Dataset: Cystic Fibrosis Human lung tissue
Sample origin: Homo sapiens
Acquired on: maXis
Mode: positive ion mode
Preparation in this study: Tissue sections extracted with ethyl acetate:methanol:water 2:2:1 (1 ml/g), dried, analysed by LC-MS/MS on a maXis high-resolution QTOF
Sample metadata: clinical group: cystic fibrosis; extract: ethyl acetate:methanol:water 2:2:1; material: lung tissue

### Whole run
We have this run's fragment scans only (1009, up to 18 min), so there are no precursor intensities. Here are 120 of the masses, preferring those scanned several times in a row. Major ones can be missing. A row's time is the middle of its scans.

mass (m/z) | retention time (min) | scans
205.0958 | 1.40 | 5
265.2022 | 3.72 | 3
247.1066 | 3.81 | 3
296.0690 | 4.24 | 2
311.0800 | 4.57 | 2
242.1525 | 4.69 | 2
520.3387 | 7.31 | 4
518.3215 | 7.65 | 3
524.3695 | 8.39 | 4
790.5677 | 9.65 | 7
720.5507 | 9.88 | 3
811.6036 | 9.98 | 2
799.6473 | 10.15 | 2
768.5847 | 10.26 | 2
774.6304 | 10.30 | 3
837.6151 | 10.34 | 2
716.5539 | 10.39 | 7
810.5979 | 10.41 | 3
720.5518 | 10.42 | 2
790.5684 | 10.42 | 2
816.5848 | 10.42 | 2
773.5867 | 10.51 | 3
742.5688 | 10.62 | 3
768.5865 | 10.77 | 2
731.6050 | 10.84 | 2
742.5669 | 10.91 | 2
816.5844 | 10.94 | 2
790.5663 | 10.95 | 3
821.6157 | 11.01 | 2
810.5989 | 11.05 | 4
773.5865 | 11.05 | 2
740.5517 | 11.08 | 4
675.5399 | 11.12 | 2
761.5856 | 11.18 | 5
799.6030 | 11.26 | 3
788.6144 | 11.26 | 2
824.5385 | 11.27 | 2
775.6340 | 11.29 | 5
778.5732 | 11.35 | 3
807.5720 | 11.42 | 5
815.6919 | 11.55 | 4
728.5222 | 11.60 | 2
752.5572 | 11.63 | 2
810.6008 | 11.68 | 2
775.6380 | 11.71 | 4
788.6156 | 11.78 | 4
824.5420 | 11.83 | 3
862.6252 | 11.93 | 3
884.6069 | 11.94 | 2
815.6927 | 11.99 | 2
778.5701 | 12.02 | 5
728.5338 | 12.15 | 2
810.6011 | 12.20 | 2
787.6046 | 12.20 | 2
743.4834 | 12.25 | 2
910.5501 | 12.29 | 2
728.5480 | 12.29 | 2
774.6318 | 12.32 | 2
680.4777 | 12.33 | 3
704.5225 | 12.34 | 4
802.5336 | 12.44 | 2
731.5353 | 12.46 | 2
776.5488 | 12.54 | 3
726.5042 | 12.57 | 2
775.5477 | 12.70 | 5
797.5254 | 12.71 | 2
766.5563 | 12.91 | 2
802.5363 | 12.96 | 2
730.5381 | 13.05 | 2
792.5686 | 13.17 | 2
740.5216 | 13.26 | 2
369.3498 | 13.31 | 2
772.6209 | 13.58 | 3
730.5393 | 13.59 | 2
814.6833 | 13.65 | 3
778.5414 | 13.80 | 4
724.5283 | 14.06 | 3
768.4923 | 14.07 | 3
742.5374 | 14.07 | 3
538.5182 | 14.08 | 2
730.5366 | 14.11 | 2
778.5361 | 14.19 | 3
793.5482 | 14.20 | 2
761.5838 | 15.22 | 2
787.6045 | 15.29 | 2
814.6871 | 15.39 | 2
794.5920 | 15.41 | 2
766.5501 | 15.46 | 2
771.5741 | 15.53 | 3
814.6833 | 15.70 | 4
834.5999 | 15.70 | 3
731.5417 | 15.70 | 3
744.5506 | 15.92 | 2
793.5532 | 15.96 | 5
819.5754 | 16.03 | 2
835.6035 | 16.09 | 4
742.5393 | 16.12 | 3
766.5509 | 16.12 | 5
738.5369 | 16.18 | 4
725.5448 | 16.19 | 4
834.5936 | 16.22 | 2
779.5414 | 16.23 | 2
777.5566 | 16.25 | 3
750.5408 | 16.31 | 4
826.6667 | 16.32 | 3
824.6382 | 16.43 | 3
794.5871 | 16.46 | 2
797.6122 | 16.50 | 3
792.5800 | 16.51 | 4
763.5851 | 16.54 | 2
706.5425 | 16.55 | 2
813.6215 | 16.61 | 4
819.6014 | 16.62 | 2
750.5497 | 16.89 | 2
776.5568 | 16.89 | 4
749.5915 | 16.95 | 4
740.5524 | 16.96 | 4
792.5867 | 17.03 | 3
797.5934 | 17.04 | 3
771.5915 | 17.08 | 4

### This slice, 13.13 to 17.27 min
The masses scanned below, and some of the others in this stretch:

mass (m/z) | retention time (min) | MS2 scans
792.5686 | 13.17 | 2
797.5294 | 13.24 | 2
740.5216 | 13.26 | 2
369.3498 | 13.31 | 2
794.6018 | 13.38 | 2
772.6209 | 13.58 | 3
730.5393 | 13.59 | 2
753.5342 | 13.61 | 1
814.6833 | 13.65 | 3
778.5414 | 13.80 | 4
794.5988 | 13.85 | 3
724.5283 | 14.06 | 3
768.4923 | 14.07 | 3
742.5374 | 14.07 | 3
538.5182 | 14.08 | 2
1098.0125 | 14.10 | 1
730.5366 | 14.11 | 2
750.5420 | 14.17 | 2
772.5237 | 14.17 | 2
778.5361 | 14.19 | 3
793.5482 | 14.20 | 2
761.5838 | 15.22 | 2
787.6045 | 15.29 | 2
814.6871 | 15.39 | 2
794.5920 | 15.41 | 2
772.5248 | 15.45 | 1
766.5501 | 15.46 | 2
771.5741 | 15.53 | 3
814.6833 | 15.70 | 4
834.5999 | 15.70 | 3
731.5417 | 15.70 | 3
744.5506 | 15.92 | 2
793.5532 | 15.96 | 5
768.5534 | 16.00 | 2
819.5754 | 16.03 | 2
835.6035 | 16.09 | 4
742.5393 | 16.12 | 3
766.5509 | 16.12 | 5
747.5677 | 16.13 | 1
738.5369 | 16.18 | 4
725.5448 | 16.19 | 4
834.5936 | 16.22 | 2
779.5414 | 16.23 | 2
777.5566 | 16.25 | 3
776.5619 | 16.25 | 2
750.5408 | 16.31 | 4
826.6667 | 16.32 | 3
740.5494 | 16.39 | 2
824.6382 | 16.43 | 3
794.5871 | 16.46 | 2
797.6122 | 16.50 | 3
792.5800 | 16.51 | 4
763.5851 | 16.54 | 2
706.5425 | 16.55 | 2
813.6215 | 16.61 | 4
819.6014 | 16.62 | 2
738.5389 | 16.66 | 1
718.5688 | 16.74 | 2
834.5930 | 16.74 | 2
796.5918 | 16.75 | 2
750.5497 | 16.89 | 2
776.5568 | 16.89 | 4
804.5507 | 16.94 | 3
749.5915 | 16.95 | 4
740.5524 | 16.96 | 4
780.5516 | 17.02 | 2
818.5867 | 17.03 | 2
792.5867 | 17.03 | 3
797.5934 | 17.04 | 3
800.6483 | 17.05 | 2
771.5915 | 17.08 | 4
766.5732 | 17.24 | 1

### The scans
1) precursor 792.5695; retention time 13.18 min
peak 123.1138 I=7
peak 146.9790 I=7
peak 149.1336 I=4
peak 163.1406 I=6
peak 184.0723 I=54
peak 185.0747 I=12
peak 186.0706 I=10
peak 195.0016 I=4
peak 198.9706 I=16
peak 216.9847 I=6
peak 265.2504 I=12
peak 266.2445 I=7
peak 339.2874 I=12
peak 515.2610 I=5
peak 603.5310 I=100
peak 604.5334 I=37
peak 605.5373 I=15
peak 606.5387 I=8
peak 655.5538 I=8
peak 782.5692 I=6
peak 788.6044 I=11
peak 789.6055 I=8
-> Ion formula probably C42H83NO10P+. A better scan would help confirm this.
Annotated peaks: 265.2504: C18H33O+; 266.2445: C17H32NO+; 339.2874: C21H39O3+; 603.5310: C39H71O4+

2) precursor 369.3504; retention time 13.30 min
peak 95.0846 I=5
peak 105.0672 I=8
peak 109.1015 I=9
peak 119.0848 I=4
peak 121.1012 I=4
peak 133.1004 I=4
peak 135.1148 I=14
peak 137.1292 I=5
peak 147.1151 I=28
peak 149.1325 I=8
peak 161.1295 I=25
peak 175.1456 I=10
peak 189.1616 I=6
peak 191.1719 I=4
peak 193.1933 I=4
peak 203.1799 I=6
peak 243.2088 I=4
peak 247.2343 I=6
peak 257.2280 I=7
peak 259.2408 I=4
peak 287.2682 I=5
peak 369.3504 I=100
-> The ion is C27H45+.

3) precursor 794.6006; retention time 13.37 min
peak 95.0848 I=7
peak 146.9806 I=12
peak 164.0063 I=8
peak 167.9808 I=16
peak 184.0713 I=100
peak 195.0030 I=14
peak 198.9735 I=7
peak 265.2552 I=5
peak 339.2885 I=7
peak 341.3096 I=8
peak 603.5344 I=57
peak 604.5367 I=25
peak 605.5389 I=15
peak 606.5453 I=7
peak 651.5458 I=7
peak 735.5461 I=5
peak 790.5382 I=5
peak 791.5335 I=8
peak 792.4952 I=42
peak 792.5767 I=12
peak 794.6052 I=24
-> Ion C46H85NO7P+, likely [M+H]+ of C46H84NO7P; structure open. A better scan would help confirm this.
Annotated peaks: 95.0848: C7H11+; 195.0030: C5H8O6P+; 339.2885: C21H39O3+; 603.5344: C39H71O4+ loss of C7H14NO3P; 606.5453: C38H72NO4+ loss of C8H13O3P; 651.5458: C40H76O4P+ loss of C6H9NO3; 794.6052: C46H85NO7P+ (precursor)

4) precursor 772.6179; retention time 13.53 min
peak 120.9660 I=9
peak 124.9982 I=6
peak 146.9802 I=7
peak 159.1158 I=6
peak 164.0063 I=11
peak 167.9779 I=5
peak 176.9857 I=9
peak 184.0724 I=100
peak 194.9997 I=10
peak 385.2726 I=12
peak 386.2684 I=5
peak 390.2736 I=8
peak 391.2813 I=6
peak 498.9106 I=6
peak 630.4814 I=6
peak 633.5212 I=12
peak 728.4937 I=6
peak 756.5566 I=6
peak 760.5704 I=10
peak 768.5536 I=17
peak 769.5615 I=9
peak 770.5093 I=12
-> Likely the lipid PC O-36:2 (C44H86NO7P, [M+H]+).
Annotated peaks: 159.1158: C12H15+; 386.2684: C24H36NO3+; 390.2736: C20H41NO4P+; 391.2813: C24H39O4+; 630.4814: C35H69NO6P+ loss of C9H18O; 633.5212: C36H74O6P+ loss of C8H13NO

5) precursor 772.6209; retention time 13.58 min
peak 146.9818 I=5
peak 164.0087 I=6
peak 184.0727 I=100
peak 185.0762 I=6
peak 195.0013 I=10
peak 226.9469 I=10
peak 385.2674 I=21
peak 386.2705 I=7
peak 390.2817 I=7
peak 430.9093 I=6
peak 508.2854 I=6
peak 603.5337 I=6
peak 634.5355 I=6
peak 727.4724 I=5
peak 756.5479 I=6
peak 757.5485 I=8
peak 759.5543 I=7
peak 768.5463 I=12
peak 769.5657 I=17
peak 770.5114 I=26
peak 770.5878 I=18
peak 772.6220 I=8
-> Ion C44H87NO7P+, likely [M+H]+ of C44H86NO7P; structure open. Class: Glycerophospholipids.
Annotated peaks: 164.0087: C4H7NO4P+; 385.2674: C18H42O6P+; 603.5337: C39H71O4+; 772.6220: C44H87NO7P+ (precursor)

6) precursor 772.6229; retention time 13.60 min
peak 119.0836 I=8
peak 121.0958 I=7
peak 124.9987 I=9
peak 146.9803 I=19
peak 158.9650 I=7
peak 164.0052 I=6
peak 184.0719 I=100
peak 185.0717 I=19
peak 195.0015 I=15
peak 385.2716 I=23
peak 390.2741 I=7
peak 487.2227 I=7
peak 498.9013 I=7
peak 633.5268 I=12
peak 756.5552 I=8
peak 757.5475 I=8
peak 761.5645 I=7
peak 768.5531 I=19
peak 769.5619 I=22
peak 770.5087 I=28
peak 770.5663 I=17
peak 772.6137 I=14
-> Likely the lipid PC O-36:2 (C44H86NO7P, [M+H]+).

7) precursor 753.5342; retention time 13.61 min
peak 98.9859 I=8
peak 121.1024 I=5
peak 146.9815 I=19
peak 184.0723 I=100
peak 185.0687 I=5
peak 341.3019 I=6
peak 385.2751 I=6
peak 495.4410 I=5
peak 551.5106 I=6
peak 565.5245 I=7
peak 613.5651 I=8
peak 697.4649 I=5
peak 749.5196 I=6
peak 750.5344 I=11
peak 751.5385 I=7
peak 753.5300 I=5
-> A weak lead: PS 32:0, C38H74NO10P, [M+NH4]+.
Annotated peaks: 341.3019: C21H41O3+; 551.5106: C34H67N2O3+; 565.5245: C35H69N2O3+ loss of C3H9O7P; 753.5300: C38H78N2O10P+ (precursor)

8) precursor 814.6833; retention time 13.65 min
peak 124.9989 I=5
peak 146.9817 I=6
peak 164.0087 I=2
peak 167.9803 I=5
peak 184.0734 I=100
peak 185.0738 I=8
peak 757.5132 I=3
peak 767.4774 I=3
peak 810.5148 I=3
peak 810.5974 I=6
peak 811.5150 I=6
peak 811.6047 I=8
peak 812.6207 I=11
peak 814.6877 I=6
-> A weak lead: SM 42:2;O2, C47H93N2O6P, [M+H]+. The selected precursor is its M+1 isotope peak.

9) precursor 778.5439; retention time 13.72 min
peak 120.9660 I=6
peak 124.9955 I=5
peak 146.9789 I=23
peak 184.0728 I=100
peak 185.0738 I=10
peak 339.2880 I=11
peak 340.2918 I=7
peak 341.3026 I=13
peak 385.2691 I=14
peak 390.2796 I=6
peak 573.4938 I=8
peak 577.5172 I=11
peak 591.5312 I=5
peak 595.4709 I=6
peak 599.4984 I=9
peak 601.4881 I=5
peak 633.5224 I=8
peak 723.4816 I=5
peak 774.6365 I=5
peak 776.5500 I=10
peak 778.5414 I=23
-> Ion C44H77NO8P+, likely [M+H]+ of C44H76NO8P; structure open. Class: Glycerophospholipids. A better scan would help confirm this.
Annotated peaks: 339.2880: C21H39O3+; 341.3026: C21H41O3+; 390.2796: C27H36NO+; 577.5172: C37H69O4+; 591.5312: C38H71O4+ loss of C6H6NO4P; 599.4984: C39H67O4+ loss of C5H10NO4P; 778.5414: C44H77NO8P+ (precursor)

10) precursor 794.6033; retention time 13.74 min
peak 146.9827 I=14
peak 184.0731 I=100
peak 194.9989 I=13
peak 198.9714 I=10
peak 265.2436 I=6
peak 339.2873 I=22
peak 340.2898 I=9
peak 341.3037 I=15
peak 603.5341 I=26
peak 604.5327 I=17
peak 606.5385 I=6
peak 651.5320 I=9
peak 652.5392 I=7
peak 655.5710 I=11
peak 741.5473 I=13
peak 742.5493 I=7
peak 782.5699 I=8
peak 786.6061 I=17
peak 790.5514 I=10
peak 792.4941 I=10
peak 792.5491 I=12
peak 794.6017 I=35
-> Ion C46H85NO7P+, likely [M+H]+ of C46H84NO7P; structure open. Class: Glycerophospholipids.
Annotated peaks: 339.2873: C21H39O3+; 341.3037: C21H41O3+; 603.5341: C39H71O4+ loss of C7H14NO3P; 652.5392: C39H75NO4P+ loss of C7H10O3; 794.6017: C46H85NO7P+ (precursor)

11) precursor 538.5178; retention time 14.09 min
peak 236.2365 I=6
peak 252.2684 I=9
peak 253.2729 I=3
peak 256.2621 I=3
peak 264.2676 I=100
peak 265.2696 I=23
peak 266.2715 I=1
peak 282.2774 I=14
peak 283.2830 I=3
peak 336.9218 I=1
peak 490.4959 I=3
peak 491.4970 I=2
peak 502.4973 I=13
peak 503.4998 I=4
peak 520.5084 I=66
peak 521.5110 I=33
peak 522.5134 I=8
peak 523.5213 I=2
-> [M+H]+ of Cer 18:1;O2/16:0, C34H67NO3 (rule-based lipid annotation). Double-bond positions are not determined.
Annotated peaks: 236.2365: C16H30N+; 252.2684: C17H34N+; 264.2676: C18H34N+; 282.2774: C18H36NO+; 502.4973: C34H64NO+ loss of 2 H2O; 520.5084: C34H66NO2+ loss of H2O

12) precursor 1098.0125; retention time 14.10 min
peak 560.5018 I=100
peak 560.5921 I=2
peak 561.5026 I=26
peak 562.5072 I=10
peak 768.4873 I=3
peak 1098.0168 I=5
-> Elutes with scan 11, and together they fit one molecule, C34H67NO3, as [M+H]+ there and [2M+Na]+ here. The ion is then C68H134N2NaO6+.

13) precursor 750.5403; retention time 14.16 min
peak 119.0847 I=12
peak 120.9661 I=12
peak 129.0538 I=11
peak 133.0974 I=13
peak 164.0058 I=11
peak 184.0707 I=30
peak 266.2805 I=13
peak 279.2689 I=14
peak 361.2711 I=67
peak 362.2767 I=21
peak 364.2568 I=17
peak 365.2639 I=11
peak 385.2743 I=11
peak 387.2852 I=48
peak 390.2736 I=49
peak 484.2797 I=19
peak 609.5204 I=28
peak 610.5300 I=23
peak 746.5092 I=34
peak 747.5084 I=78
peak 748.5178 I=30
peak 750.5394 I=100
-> The ion is C43H77NO7P+. Class: Glycerophospholipids.
Annotated peaks: 119.0847: C9H11+; 129.0538: C6H9O3+; 279.2689: C19H35O+; 361.2711: C23H37O3+; 364.2568: C18H39NO4P+; 365.2639: C22H37O4+; 387.2852: C25H39O3+; 390.2736: C20H41NO4P+; 484.2797: C25H43NO6P+; 609.5204: C41H69O3+ loss of C2H8NO4P; 610.5300: C37H73NO3P+ loss of C6H4O4; 750.5394: C43H77NO7P+ (precursor)

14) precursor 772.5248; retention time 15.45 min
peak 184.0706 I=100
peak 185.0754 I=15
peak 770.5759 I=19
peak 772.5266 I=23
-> Ion formula probably C45H75NO7P+.

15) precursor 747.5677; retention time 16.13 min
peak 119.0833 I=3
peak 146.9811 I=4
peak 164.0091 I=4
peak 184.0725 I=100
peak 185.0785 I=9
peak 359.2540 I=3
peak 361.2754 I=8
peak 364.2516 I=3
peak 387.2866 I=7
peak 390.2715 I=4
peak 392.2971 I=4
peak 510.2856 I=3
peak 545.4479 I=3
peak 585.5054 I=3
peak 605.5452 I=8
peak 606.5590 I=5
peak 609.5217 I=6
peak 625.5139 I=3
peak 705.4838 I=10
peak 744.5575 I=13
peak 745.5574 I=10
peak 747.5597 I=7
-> Ion formula probably C40H80N2O8P+. Another ion of the same compound would help confirm this.
Annotated peaks: 164.0091: C4H7NO4P+

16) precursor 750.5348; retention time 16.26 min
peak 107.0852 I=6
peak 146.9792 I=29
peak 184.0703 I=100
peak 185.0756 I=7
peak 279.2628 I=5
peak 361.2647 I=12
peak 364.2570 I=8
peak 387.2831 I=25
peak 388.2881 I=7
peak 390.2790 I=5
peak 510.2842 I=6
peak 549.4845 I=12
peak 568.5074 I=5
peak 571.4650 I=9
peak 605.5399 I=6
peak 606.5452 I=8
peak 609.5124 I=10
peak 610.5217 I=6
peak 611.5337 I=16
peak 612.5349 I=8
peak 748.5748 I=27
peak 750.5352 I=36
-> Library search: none. Formula: undetermined. Neutral losses: C2H8NO4P to 609.5124.

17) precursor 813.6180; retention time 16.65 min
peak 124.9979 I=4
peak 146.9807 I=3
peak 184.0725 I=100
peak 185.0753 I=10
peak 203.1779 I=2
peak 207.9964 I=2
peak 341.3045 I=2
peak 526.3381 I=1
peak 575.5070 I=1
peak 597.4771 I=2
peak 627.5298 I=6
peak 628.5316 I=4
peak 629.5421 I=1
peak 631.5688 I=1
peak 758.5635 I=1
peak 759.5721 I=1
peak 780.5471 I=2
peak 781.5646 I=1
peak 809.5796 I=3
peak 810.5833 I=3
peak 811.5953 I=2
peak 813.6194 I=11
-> Likely the lipid PC 38:3 (C46H86NO8P, [M+H]+). The selected precursor is its M+1 isotope peak.

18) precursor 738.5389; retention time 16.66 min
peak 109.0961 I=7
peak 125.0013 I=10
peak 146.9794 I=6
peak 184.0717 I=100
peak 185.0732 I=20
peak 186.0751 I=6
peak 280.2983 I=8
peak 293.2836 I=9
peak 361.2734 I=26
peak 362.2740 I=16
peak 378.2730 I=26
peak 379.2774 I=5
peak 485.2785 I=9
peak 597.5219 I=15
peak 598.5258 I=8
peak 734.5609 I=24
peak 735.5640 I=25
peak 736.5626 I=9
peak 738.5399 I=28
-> Ion formula probably C42H77NO7P+. Class: Glycerophospholipids.
Annotated peaks: 280.2983: C19H38N+; 293.2836: C20H37O+; 361.2734: C23H37O3+; 378.2730: C19H41NO4P+; 597.5219: C40H69O3+ loss of C2H8NO4P; 598.5258: C36H73NO3P+ loss of C6H4O4; 738.5399: C42H77NO7P+ (precursor)

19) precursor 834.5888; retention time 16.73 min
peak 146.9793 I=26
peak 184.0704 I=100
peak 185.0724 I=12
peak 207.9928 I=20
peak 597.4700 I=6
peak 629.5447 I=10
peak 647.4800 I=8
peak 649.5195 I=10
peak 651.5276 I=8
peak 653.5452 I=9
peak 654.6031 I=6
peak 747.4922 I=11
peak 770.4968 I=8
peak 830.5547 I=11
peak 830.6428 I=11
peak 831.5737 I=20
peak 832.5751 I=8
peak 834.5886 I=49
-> Ion formula probably C46H86NNaO8P+. Another ion of the same compound would help confirm this.
Annotated peaks: 649.5195: C43H69O4+; 747.4922: C41H73NaO8P+ loss of C5H13N; 834.5886: C46H86NNaO8P+ (precursor)

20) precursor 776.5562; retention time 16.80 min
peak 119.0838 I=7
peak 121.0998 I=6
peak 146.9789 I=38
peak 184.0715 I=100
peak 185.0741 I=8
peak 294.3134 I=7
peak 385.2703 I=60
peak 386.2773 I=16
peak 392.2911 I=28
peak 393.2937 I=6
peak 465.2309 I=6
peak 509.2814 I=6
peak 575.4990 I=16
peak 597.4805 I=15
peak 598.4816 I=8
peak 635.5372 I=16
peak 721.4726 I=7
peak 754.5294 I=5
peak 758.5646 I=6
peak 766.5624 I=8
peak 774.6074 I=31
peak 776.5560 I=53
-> The ion is C45H79NO7P+. Class: Glycerophospholipids. A better scan would help confirm this.
Annotated peaks: 119.0838: C9H11+; 121.0998: C9H13+; 294.3134: C20H40N+; 386.2773: C21H41NO3P+; 575.4990: C37H67O4+; 635.5372: C43H71O3+ loss of C2H8NO4P; 776.5560: C45H79NO7P+ (precursor)

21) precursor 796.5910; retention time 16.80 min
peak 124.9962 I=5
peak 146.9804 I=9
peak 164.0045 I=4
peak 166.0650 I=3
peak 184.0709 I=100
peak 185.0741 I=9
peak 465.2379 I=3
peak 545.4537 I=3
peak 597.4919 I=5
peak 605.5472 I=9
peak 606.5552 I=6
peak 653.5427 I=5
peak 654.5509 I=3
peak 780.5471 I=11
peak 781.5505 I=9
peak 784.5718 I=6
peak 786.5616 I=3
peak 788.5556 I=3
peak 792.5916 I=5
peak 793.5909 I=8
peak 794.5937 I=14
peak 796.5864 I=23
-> Ion formula probably C45H83NO8P+.
Annotated peaks: 605.5472: C39H73O4+ loss of C6H10NO4P; 780.5471: C44H79NO8P+ loss of CH4; 796.5864: C45H83NO8P+ (precursor)

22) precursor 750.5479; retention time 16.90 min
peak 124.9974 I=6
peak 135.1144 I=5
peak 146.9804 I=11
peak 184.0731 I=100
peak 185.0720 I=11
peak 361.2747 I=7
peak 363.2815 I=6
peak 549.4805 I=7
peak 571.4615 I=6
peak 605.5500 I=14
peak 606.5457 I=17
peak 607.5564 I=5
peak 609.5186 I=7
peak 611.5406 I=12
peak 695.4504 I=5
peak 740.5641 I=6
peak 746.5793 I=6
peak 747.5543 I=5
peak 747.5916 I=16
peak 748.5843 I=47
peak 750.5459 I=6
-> Tentatively palmitoyl monothiophosphatidylcholine, CCCCCCCCCCCCCCCC(=O)OCC(COP(=O)([O-])OCC[N+](C)(C)C)SC(=O)CCCCCCCCCCCCCCC or a related isomer (C40H80NO7PS, [M+H]+). Class: Glycerophospholipids.
Annotated peaks: 605.5500: C39H73O4+; 606.5457: C38H72NO4+; 611.5406: C38H75O3S+ loss of C2H6NO4P; 750.5459: C40H81NO7PS+ (precursor)
Chance of each structure for C40H80NO7PS [M+H]+: palmitoyl monothiophosphatidylcholine, CCCCCCCCCCCCCCCC(=O)OCC(COP(=O)([O-])OCC[N+](C)(C)C)SC(=O)CCCCCCCCCCCCCCC (12%); none of these (88%)

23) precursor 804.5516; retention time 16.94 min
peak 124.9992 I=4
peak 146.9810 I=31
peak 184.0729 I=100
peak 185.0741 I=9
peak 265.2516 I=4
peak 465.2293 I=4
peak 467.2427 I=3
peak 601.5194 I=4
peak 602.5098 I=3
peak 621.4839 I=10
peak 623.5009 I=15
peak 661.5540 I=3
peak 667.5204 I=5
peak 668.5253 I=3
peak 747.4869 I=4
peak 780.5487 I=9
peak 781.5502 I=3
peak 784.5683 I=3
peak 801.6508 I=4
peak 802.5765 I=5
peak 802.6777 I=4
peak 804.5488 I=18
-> Likely the lipid PC 38:7 (C46H78NO8P, [M+H]+).

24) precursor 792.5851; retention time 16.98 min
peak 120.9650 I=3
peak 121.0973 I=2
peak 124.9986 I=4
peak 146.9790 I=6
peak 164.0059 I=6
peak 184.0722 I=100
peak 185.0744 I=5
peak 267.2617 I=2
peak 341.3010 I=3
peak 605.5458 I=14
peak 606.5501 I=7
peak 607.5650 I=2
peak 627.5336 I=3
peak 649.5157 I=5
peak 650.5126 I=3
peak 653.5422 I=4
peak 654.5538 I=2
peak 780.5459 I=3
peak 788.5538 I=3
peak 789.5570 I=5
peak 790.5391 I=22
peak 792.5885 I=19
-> Ion formula probably C46H83NO7P+. A better scan would help confirm this.
Annotated peaks: 605.5458: C39H73O4+ loss of C7H10NO3P; 792.5885: C46H83NO7P+ (precursor)

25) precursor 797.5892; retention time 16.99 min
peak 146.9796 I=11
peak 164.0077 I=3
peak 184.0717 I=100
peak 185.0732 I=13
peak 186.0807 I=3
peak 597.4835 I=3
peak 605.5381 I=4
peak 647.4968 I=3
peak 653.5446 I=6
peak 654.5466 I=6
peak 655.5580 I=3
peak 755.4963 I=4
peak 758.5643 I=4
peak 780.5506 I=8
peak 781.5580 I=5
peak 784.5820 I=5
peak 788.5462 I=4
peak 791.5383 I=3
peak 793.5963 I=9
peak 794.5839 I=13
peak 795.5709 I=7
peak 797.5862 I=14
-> Ion formula probably C45H83NO8P+.

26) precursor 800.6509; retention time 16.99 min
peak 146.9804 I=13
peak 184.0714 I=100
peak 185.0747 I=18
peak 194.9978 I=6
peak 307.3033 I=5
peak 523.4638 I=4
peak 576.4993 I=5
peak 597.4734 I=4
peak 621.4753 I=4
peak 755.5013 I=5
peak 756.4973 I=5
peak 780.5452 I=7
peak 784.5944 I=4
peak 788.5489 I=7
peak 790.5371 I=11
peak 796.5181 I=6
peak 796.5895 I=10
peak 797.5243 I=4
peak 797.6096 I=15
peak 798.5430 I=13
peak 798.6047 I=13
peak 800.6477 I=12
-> Ion C46H91NO7P+, likely [M+H]+ of C46H90NO7P; structure open. Class: Glycerophospholipids.
Annotated peaks: 576.4993: C36H66NO4+; 800.6477: C46H91NO7P+ (precursor)

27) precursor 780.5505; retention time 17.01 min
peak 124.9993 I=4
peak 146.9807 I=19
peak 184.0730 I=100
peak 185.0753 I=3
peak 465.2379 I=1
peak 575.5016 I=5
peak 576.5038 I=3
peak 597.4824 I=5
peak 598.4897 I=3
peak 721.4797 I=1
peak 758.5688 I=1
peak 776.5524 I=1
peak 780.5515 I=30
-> Ion formula probably C42H80NNaO8P+. Class: Glycerophospholipids.

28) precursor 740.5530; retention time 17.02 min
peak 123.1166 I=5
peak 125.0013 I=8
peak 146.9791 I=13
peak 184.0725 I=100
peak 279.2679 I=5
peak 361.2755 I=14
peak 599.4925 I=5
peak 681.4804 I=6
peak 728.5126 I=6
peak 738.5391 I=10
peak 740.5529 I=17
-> A weak lead: PC O-34:4, C42H78NO7P, [M+H]+. A better scan would help confirm this.
Annotated peaks: 123.1166: C9H15+; 279.2679: C19H35O+; 681.4804: C39H70O7P+ loss of C3H9N; 740.5529: C42H79NO7P+ (precursor)

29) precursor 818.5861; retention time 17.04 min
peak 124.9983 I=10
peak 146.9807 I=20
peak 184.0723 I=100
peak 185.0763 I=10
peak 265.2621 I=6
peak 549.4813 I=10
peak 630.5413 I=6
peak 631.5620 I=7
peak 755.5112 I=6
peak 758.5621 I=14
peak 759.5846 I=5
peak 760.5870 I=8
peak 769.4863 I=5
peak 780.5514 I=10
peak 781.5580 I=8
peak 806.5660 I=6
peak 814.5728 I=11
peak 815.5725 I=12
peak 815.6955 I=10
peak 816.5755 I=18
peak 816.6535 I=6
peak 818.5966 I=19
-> A weak lead: PC 36:2;O2, C44H84NO10P, [M+H]+.
Annotated peaks: 630.5413: C40H72NO4+; 631.5620: C41H75O4+ loss of C3H10NO6P; 758.5621: C42H81NO8P+ loss of C2H4O2; 759.5846: C43H84O8P+ loss of CHNO2; 818.5966: C44H85NO10P+ (precursor)

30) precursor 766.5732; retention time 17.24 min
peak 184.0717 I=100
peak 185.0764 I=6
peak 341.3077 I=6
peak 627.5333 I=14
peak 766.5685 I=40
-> Ion formula probably C44H81NO7P+. Class: Glycerophospholipids.
Annotated peaks: 627.5333: C41H71O4+ loss of C3H10NO3P; 766.5685: C44H81NO7P+ (precursor)

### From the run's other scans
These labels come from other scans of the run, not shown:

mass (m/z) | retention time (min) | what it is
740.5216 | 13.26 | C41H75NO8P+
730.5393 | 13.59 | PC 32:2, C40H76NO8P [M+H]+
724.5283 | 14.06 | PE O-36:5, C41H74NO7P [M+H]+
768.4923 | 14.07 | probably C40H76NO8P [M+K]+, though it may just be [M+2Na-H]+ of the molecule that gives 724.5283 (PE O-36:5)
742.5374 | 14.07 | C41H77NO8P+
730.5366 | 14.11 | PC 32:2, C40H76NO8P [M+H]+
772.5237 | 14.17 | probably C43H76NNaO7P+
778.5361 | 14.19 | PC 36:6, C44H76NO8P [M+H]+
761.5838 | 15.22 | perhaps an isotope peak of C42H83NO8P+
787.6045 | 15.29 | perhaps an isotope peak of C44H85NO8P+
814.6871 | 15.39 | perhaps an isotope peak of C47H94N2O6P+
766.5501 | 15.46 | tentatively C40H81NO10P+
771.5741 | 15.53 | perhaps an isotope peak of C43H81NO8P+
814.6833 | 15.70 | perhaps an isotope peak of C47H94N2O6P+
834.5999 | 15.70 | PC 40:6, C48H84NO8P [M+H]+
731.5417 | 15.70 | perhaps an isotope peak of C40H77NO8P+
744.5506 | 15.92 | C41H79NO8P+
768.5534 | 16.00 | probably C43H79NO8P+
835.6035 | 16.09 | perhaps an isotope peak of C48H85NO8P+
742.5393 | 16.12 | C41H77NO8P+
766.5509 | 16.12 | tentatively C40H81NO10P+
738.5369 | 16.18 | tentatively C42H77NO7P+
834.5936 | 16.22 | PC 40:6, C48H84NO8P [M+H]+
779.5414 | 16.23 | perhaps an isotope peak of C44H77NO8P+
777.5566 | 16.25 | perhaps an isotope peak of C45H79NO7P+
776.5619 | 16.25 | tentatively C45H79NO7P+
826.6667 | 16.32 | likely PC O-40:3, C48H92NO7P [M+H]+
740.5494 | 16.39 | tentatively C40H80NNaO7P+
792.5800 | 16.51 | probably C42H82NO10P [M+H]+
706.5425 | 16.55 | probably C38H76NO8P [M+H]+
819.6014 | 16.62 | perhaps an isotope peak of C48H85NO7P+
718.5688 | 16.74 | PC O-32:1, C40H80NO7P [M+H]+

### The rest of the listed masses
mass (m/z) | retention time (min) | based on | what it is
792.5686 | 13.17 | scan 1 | tentatively C42H83NO10P+
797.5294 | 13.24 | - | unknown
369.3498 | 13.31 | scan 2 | probably C27H45+
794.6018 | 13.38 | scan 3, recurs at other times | probably C46H84NO7P [M+H]+ (perhaps background, or a peak's tail)
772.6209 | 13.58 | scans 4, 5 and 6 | likely PC O-36:2, C44H86NO7P [M+H]+
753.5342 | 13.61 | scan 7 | tentatively PS 32:0, C38H74NO10P [M+NH4]+
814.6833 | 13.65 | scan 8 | perhaps an isotope peak of C47H94N2O6P+
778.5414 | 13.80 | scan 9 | probably C44H76NO8P [M+H]+
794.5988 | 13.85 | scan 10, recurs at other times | probably C46H84NO7P [M+H]+ (perhaps background, or a peak's tail)
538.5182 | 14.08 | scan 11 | Cer 18:1;O2/16:0, C34H67NO3 [M+H]+
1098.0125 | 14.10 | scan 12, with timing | probably [2M+Na]+ of the molecule that gives 538.5182 (Cer 18:1;O2/16:0)
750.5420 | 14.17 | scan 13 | C43H77NO7P+
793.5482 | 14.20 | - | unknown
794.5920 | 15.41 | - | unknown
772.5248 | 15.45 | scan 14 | tentatively C45H75NO7P+
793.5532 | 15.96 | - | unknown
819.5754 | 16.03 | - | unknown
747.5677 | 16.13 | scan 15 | tentatively C40H80N2O8P+
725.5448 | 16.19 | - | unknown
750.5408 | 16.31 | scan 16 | unknown
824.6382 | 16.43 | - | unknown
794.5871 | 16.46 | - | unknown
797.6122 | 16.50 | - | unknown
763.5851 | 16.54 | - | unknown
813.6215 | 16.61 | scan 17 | perhaps an isotope peak of C46H87NO8P+
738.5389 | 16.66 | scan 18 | tentatively C42H77NO7P+
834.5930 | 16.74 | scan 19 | tentatively C46H86NNaO8P+
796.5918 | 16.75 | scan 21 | tentatively C45H83NO8P+
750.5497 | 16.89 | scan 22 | tentatively palmitoyl monothiophosphatidylcholine or an isomer, C40H80NO7PS [M+H]+
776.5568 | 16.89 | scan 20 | probably C45H79NO7P+
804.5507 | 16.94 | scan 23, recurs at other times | likely PC 38:7, C46H78NO8P [M+H]+ (perhaps background, or a peak's tail)
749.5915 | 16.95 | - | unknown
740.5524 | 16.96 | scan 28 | tentatively PC O-34:4, C42H78NO7P [M+H]+
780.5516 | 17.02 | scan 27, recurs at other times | tentatively C42H80NNaO8P+ (perhaps background, or a peak's tail)
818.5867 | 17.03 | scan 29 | tentatively PC 36:2;O2, C44H84NO10P [M+H]+
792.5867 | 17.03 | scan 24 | tentatively C46H83NO7P+
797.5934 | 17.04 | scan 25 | perhaps an isotope peak of C45H83NO8P+
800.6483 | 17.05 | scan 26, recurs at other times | probably C46H90NO7P [M+H]+ (perhaps background, or a peak's tail)
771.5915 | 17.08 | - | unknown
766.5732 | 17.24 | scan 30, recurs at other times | tentatively C44H81NO7P+ (perhaps background, or a peak's tail)

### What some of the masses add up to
- At 14.08 min, 2 masses probably come from one molecule, Cer 18:1;O2/16:0 (C34H67NO3): 538.5182 [M+H]+ and 1098.0125 [2M+Na]+.